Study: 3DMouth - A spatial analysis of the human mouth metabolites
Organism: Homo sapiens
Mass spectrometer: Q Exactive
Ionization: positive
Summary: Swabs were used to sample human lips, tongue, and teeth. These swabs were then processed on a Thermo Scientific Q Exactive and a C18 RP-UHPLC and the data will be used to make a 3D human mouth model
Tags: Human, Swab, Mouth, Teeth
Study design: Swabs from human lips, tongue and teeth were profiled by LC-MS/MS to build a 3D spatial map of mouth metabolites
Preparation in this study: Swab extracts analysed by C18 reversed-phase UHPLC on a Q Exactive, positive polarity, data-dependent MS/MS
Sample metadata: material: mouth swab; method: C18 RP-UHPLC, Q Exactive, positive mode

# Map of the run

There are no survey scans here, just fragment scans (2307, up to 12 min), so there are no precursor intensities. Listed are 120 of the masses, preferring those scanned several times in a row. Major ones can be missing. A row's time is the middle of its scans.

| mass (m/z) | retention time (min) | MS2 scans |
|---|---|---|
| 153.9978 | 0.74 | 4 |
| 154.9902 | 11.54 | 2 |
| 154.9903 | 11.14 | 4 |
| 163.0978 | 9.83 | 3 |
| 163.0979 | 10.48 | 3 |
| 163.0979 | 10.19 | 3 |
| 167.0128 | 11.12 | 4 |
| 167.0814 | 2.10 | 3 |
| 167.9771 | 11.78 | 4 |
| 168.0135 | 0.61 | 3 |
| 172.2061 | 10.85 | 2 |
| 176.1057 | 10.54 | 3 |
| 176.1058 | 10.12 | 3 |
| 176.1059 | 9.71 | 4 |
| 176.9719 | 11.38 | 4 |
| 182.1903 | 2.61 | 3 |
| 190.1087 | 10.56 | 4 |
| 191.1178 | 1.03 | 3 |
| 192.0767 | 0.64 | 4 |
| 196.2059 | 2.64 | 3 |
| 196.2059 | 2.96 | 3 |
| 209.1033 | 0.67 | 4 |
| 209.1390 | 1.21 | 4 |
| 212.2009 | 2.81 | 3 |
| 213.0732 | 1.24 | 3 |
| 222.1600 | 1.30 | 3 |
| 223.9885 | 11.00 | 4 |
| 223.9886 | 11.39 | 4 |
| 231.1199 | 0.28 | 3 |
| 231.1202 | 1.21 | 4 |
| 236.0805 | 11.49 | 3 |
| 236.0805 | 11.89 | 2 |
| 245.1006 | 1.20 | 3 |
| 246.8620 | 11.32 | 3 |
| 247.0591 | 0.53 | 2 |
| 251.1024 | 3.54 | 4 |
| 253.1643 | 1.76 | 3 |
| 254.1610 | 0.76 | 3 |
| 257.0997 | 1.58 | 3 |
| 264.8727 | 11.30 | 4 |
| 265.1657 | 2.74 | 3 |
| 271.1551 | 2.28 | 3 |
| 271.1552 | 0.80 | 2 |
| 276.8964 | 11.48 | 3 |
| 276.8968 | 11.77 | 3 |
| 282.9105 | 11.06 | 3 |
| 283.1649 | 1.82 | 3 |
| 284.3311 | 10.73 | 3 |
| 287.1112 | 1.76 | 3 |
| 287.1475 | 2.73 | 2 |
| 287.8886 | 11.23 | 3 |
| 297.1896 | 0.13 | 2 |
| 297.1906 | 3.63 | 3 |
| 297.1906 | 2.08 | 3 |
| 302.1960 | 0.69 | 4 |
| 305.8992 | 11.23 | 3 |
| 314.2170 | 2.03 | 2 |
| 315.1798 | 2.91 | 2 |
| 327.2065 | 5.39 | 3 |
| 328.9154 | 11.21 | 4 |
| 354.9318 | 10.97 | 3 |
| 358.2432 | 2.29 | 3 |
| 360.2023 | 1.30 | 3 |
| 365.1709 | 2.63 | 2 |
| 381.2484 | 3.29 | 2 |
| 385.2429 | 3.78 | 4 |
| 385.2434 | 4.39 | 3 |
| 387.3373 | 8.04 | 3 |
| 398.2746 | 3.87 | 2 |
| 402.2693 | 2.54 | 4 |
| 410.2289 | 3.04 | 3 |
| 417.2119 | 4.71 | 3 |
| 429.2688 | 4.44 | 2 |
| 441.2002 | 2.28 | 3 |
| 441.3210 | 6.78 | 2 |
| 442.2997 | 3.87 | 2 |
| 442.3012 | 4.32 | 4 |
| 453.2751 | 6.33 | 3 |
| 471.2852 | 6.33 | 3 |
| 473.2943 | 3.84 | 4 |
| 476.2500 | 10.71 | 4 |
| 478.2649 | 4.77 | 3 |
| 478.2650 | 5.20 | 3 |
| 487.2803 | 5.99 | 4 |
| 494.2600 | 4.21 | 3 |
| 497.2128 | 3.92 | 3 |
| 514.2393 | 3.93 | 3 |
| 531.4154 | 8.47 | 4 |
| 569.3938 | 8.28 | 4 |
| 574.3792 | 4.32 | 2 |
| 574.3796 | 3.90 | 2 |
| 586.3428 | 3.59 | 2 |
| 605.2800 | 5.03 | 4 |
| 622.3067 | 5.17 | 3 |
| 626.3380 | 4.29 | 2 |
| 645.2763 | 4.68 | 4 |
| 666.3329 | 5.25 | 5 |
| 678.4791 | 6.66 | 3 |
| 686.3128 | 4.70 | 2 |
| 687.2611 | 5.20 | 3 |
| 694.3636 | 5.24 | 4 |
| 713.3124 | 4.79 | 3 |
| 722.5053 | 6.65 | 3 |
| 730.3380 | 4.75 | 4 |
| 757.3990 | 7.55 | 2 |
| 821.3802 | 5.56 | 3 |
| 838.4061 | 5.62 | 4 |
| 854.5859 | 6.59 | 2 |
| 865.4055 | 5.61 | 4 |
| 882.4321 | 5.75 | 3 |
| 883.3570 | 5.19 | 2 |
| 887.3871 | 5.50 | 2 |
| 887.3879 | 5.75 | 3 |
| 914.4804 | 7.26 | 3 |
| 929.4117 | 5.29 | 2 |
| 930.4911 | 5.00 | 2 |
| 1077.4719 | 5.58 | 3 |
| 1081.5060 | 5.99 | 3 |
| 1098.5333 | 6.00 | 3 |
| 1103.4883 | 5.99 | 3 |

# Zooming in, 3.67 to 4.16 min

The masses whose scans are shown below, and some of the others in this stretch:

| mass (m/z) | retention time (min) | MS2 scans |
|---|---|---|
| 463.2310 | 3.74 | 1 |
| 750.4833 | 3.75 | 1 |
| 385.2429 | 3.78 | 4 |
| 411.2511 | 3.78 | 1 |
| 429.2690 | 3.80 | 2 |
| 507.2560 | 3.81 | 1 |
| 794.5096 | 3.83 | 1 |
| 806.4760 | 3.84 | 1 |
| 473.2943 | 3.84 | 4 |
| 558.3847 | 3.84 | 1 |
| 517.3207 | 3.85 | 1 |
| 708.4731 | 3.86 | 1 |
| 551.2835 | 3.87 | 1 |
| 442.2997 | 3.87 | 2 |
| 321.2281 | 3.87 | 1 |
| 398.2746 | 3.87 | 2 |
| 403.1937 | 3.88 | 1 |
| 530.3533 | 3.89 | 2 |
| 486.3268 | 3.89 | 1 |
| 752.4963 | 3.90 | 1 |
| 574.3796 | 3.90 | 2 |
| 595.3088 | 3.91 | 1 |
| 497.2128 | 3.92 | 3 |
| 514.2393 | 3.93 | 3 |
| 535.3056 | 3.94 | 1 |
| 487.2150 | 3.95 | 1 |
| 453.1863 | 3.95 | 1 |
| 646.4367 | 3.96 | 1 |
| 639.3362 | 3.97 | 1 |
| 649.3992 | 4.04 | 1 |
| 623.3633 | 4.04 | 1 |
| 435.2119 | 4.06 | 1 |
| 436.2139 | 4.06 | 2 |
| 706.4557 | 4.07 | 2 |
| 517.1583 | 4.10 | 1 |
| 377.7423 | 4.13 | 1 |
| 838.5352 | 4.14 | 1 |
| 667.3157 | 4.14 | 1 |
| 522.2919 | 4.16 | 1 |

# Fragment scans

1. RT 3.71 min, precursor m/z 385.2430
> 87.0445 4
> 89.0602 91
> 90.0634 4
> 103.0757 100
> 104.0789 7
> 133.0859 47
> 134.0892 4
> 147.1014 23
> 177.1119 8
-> [M+H]+ of C17H36O9; best candidate, uncertain: COCCOCCOCCOCCOCCOCCOCCOCCO. (p = 0.53). Class: Organooxygen compounds.
Candidates for C17H36O9 [M+H]+, with the chance of each:
  COCCOCCOCCOCCOCCOCCOCCOCCO, p=53%
  none of these, p=47%
Annotated peaks:
  87.0445 C4H7O2+
  89.0602 C4H9O2+
  103.0757 C5H11O2+
  147.1014 C7H15O3+
  177.1119 C8H17O4+

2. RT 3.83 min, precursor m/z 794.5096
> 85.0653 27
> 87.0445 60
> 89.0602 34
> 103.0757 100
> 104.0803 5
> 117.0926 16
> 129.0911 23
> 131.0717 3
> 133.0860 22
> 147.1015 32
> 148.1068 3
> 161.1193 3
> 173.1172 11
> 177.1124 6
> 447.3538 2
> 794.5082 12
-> Tentative composition C36H76NO17+. (p = 0.78).
Candidates for C36H72O17 [M+NH4]+, with the chance of each:
  C=CCOCCOCCOCCOCCOCCOCCOCCOCCOCCOCCOCCOCCOCCOCCOCCOCCOC, p=39%
  C=COCCCOCCOCCOCCOCCOCCOCCOCCOCCOCCOCCOCCOCCOCCOCCOCCOC, p=6%
  none of these, p=55%
Annotated peaks:
  85.0653 C5H9O+
  87.0445 C4H7O2+
  89.0602 C4H9O2+
  103.0757 C5H11O2+
  117.0926 C6H13O2+
  129.0911 C7H13O2+
  147.1015 C7H15O3+
  173.1172 C9H17O3+
  177.1124 C8H17O4+
  794.5082 C36H76NO17+ (precursor)

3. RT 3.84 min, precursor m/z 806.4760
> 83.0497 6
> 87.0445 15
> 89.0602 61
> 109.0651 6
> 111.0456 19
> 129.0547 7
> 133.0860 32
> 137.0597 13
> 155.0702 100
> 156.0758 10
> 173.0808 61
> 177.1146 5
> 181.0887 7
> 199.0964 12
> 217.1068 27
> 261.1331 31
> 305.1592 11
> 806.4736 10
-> Tentative composition C36H72NO18+. (p = 0.55).
Candidates for C36H68O18 [M+NH4]+, with the chance of each:
  CC(C)(C)OC(=O)COCCOCCOCCOCCOCCOCCOCCOCCOCCOCCOCCOCCOC(=O)CCCCC(=O)O, p=23%
  none of these, p=77%
Annotated peaks:
  83.0497 C5H7O+
  87.0445 C4H7O2+
  89.0602 C4H9O2+
  109.0651 C7H9O+
  111.0456 C6H7O2+
  129.0547 C6H9O3+
  137.0597 C8H9O2+
  199.0964 C10H15O4+
  217.1068 C10H17O5+
  261.1331 C12H21O6+
  305.1592 C14H25O7+
  806.4736 C36H72NO18+ (precursor)

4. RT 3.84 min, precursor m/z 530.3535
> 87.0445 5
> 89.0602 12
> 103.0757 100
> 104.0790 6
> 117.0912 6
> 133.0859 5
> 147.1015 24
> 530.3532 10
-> [M+NH4]+ of C24H48O11; best candidate, uncertain: C=CCOCCOCCOCCOCCOCCOCCOCCOCCOCCOCCOC. (p = 0.55). Class: Organooxygen compounds.
Candidates for C24H48O11 [M+NH4]+, with the chance of each:
  C=CCOCCOCCOCCOCCOCCOCCOCCOCCOCCOCCOC, p=55%
  C=COCCCOCCOCCOCCOCCOCCOCCOCCOCCOCCOC, p=3%
  none of these, p=42%
Annotated peaks:
  87.0445 C4H7O2+
  89.0602 C4H9O2+
  103.0757 C5H11O2+
  117.0912 C6H13O2+
  147.1015 C7H15O3+
  530.3532 C24H52NO11+ (precursor)

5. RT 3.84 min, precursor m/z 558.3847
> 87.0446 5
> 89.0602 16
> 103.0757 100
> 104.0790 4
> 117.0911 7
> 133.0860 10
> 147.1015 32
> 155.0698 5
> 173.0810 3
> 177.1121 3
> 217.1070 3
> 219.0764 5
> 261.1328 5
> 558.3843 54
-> Likely formula C26H52O11 ([M+NH4]+, ion C26H56NO11+). (p = 0.86).
Candidates, with the chance of each:
  COCCOCCOCCOCCOCCOCCOCCOCCOCCCCC(=O)OC(C)(C)C as [M+NH4]+ (in silico), p=8%
  CCCNCCOCCOCCOCCOCCOCCOCCOCCOCCOCCOCCOC as [M+H]+, p=7%
  COCCOCCOCCOCCOCCOCCOCCOCCOC(C)C(=O)OC(C)CC(C)C as [M+NH4]+, p=3%
  none of these, p=82%
Annotated peaks:
  87.0446 C4H7O2+
  89.0602 C4H9O2+
  103.0757 C5H11O2+
  117.0911 C6H13O2+
  147.1015 C7H15O3+
  261.1328 C12H21O6+
  558.3843 C26H56NO11+ (precursor)

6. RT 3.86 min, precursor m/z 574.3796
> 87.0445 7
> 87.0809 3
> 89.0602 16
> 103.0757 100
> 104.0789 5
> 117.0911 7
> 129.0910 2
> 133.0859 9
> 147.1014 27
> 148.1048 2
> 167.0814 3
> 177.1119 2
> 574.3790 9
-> [M+NH4]+ of C26H52O12; best candidate, uncertain: C=CCOCCOCCOCCOCCOCCOCCOCCOCCOCCOCCOCCOC. (p = 0.50). Class: Organooxygen compounds.
Candidates for C26H52O12 [M+NH4]+, with the chance of each:
  C=CCOCCOCCOCCOCCOCCOCCOCCOCCOCCOCCOCCOC, p=50%
  COCCOCCOCCOCCOCCOCCOCCOCCOCCOCCOC1CCCCO1, p=6%
  COCCOCCOCCOCCOCCOCCOCCOCCOCCOCCC(=O)OC(C)(C)C, p=5%
  none of these, p=39%
Annotated peaks:
  87.0445 C4H7O2+
  89.0602 C4H9O2+
  103.0757 C5H11O2+
  117.0911 C6H13O2+
  147.1014 C7H15O3+
  574.3790 C26H56NO12+ (precursor)

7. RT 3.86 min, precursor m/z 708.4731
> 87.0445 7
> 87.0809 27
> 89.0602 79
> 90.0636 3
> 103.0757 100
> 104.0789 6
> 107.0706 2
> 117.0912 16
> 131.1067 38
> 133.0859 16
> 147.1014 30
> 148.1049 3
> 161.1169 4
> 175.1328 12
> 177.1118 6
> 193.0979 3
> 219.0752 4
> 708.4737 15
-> Likely formula C32H66O15 ([M+NH4]+, ion C32H70NO15+). (p = 0.73). Class: Organooxygen compounds.
Annotated peaks:
  87.0445 C4H7O2+
  87.0809 C5H11O+
  89.0602 C4H9O2+
  103.0757 C5H11O2+
  117.0912 C6H13O2+
  131.1067 C7H15O2+
  147.1014 C7H15O3+
  175.1328 C9H19O3+
  177.1118 C8H17O4+
  708.4737 C32H70NO15+ (precursor)

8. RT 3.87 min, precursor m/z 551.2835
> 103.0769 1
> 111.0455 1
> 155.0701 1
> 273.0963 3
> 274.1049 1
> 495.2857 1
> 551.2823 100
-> Comes out with scan 4, and together they fit one molecule, C24H48O11, as [M+NH4]+ there and [M+K]+ here. That would make the ion C24H48KO11+.
Annotated peaks:
  103.0769 C5H11O2+
  111.0455 C6H7O2+
  273.0963 C12H17O7+
  551.2823 C24H48KO11+ (precursor)

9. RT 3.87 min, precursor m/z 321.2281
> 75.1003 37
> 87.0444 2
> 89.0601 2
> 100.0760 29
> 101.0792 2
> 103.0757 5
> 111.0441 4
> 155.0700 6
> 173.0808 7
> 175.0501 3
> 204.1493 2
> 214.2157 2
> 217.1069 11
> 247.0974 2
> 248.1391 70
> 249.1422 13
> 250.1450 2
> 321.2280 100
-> Tentatively CCN(CC)C(=O)Nc1ccc(C)c(NC(=O)N(CC)CC)c1 or a related isomer (C17H28N4O2, [M+H]+). (p = 0.51).
Candidates for C17H28N4O2 [M+H]+, with the chance of each:
  CCN(CC)C(=O)Nc1ccc(C)c(NC(=O)N(CC)CC)c1, p=31%
  CCN(CC)C(=O)Nc1cccc(NC(=O)N(CC)CC)c1C, p=4%
  none of these, p=65%
Annotated peaks:
  100.0760 C5H10NO+
  103.0757 C5H11O2+
  111.0441 C6H7O2+
  248.1391 C13H18N3O2+ loss of C4H11N
  321.2280 C17H29N4O2+ (precursor)

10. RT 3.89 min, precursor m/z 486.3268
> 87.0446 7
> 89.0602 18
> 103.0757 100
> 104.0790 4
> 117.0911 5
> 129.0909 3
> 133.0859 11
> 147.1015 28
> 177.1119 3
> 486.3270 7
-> [M+NH4]+ of C22H44O10; best candidate, uncertain: C=CCOCCOCCOCCOCCOCCOCCOCCOCCOCCOC. (p = 0.60).
Candidates for C22H44O10 [M+NH4]+, with the chance of each:
  C=CCOCCOCCOCCOCCOCCOCCOCCOCCOCCOC, p=60%
  none of these, p=40%
Annotated peaks:
  87.0446 C4H7O2+
  89.0602 C4H9O2+
  103.0757 C5H11O2+
  117.0911 C6H13O2+
  147.1015 C7H15O3+
  486.3270 C22H48NO10+ (precursor)

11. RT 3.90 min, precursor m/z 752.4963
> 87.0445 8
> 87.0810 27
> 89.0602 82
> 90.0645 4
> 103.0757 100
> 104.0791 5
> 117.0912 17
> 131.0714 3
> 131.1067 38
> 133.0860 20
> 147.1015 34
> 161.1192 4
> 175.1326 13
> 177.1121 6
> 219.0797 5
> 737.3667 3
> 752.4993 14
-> Likely formula C34H70O16 ([M+NH4]+, ion C34H74NO16+). (p = 0.84). Class: Organooxygen compounds.
Candidates for C34H70O16 [M+NH4]+, with the chance of each:
  CCCOCCOCCOCCOCCOCCOCCOCCOCCOCCOCCOCCOCCOCCOCCOCCOC, p=24%
  COCCOCCOCCOCCOCCOCCOCCOCCOCCOCCOCCOCCOCCOCCOCCOC(C)C (in silico), p=5%
  none of these, p=71%
Annotated peaks:
  87.0445 C4H7O2+
  87.0810 C5H11O+
  89.0602 C4H9O2+
  103.0757 C5H11O2+
  117.0912 C6H13O2+
  131.1067 C7H15O2+
  147.1015 C7H15O3+
  175.1326 C9H19O3+
  177.1121 C8H17O4+
  219.0797 C16H11O+
  752.4993 C34H74NO16+ (precursor)

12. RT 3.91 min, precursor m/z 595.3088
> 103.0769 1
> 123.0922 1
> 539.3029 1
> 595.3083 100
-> Comes out with scan 6, and together they fit one molecule, C26H52O12, as [M+NH4]+ there and [M+K]+ here. So this ion is probably C26H52KO12+.

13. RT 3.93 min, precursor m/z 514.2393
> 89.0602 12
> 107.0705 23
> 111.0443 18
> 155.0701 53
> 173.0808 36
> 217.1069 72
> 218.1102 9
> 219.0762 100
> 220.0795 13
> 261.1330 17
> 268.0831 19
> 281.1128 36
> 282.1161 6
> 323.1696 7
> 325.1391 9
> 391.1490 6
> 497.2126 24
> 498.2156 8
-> Tentative composition C23H36N3O10+. (p = 0.53).
Annotated peaks:
  89.0602 C4H9O2+
  107.0705 C4H11O3+
  111.0443 C6H7O2+
  217.1069 C10H17O5+
  219.0762 C11H11N2O3+
  261.1330 C12H21O6+
  268.0831 C12H14NO6+
  281.1128 C13H17N2O5+
  323.1696 C14H27O8+
  325.1391 C15H21N2O6+
  497.2126 C23H33N2O10+ loss of NH3

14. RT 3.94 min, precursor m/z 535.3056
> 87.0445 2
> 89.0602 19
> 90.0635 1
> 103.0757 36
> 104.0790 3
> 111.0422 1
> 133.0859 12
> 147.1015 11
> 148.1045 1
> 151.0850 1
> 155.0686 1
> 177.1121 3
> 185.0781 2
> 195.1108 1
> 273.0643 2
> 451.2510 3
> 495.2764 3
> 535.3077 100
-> Comes out with scan 4, and together they fit one molecule, C24H48O11, as [M+NH4]+ there and [M+Na]+ here. The ion is then C24H48NaO11+.
Annotated peaks:
  87.0445 C4H7O2+
  89.0602 C4H9O2+
  103.0757 C5H11O2+
  147.1015 C7H15O3+
  177.1121 C8H17O4+
  185.0781 C7H14NaO4+
  535.3077 C24H48NaO11+ (precursor)

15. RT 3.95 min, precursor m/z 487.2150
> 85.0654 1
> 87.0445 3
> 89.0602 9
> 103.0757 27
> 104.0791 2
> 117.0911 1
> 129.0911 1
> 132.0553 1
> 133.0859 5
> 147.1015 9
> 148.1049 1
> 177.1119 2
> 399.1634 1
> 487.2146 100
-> Likely formula C21H36O11 ([M+Na]+, ion C21H36NaO11+). Another ion of the same compound would help confirm this. (p = 0.86).
Annotated peaks:
  87.0445 C4H7O2+
  89.0602 C4H9O2+
  103.0757 C5H11O2+
  117.0911 C6H13O2+
  147.1015 C7H15O3+
  177.1119 C8H17O4+
  487.2146 C21H36NaO11+ (precursor)

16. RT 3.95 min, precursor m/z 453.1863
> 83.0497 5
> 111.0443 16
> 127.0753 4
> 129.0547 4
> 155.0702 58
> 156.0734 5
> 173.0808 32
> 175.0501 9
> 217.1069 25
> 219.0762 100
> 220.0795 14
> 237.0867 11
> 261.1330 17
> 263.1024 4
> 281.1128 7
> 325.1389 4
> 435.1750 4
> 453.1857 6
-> Candidate ion formulas, none certain: C25H29N2O4S+ 0.09.

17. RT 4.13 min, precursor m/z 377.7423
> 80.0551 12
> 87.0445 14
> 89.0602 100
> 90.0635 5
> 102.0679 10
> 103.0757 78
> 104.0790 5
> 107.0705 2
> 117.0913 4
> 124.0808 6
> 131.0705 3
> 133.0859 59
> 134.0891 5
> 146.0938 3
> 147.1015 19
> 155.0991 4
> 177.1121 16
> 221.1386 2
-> Small ions: 89.0602 C4H9O2+, 87.0445 C4H7O2+.

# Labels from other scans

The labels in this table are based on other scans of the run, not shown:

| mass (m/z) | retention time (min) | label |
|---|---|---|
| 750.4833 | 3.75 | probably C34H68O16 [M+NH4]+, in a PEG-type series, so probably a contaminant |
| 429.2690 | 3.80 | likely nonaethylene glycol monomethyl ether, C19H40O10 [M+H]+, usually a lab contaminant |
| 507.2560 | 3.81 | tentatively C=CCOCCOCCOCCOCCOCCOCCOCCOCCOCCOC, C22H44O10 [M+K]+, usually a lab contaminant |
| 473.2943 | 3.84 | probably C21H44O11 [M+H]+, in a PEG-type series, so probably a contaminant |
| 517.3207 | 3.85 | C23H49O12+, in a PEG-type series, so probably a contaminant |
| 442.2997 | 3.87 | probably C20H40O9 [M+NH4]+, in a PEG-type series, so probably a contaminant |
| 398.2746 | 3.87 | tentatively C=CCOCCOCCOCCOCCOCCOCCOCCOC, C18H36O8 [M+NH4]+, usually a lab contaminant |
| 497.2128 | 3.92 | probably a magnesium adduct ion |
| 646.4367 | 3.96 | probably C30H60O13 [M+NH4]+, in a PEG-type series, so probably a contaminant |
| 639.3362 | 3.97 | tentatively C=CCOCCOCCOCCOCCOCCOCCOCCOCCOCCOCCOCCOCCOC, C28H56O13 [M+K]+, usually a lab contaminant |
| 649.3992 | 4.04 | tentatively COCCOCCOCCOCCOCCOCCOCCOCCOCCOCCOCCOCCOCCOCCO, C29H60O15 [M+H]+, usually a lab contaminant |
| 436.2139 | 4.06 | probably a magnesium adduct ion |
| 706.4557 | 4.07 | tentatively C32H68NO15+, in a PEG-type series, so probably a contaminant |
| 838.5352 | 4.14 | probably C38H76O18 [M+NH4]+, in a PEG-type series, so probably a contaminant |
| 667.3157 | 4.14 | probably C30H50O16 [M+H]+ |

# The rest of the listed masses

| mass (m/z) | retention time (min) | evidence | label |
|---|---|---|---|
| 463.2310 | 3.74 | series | likely a PEG-type polymer or detergent, in a series 44.026 Da apart in neutral mass |
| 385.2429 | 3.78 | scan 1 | tentatively COCCOCCOCCOCCOCCOCCOCCOCCO, C17H36O9 [M+H]+, usually a lab contaminant |
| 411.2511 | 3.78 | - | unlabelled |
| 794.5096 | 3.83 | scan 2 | tentatively C36H76NO17+, in a PEG-type series, so probably a contaminant |
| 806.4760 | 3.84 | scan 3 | tentatively C36H72NO18+, in a PEG-type series, so probably a contaminant |
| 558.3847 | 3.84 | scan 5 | probably C26H52O11 [M+NH4]+, in a PEG-type series, so probably a contaminant |
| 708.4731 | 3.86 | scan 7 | probably C32H66O15 [M+NH4]+, in a PEG-type series, so probably a contaminant |
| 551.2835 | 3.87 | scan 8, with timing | probably [M+K]+ of the molecule that gives 530.3533 (tentatively C=CCOCCOCCOCCOCCOCCOCCOCCOCCOCCOCCOC), usually a lab contaminant |
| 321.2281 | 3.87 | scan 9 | tentatively CCN(CC)C(=O)Nc1ccc(C)c(NC(=O)N(CC)CC)c1 or an isomer, C17H28N4O2 [M+H]+ |
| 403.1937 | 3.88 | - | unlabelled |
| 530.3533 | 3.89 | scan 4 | tentatively C=CCOCCOCCOCCOCCOCCOCCOCCOCCOCCOCCOC, C24H48O11 [M+NH4]+, usually a lab contaminant |
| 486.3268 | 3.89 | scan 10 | tentatively C=CCOCCOCCOCCOCCOCCOCCOCCOCCOCCOC, C22H44O10 [M+NH4]+, usually a lab contaminant |
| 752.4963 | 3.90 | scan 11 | probably C34H70O16 [M+NH4]+, in a PEG-type series, so probably a contaminant |
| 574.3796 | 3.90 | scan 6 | tentatively C=CCOCCOCCOCCOCCOCCOCCOCCOCCOCCOCCOCCOC, C26H52O12 [M+NH4]+, usually a lab contaminant |
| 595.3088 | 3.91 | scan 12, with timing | probably [M+K]+ of the molecule that gives 574.3796 (tentatively C=CCOCCOCCOCCOCCOCCOCCOCCOCCOCCOCCOCCOC), usually a lab contaminant |
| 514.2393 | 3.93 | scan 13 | tentatively C23H36N3O10+ |
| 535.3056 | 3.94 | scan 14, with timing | probably [M+Na]+ of the molecule that gives 530.3533 (tentatively C=CCOCCOCCOCCOCCOCCOCCOCCOCCOCCOCCOC), usually a lab contaminant |
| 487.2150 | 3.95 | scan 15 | probably C21H36O11 [M+Na]+ |
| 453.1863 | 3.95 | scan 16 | unlabelled |
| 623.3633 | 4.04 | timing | probably [M+Na]+ of the molecule that gives 639.3362 (tentatively C=CCOCCOCCOCCOCCOCCOCCOCCOCCOCCOCCOCCOCCOC), usually a lab contaminant |
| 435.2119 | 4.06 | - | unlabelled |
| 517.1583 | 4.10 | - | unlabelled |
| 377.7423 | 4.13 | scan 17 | unlabelled |
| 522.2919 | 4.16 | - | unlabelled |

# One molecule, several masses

- At 3.89 min, 3 masses probably come from one molecule, tentatively C=CCOCCOCCOCCOCCOCCOCCOCCOCCOCCOCCOC (C24H48O11), usually a lab contaminant: 530.3533 [M+NH4]+, 535.3056 [M+Na]+ and 551.2835 [M+K]+.
- At 3.90 min, 2 masses probably come from one molecule, tentatively C=CCOCCOCCOCCOCCOCCOCCOCCOCCOCCOCCOCCOC (C26H52O12), usually a lab contaminant: 574.3796 [M+NH4]+ and 595.3088 [M+K]+.
- At 3.97 min, 2 masses probably come from one molecule, tentatively C=CCOCCOCCOCCOCCOCCOCCOCCOCCOCCOCCOCCOCCOC (C28H56O13), usually a lab contaminant: 639.3362 [M+K]+ and 623.3633 [M+Na]+.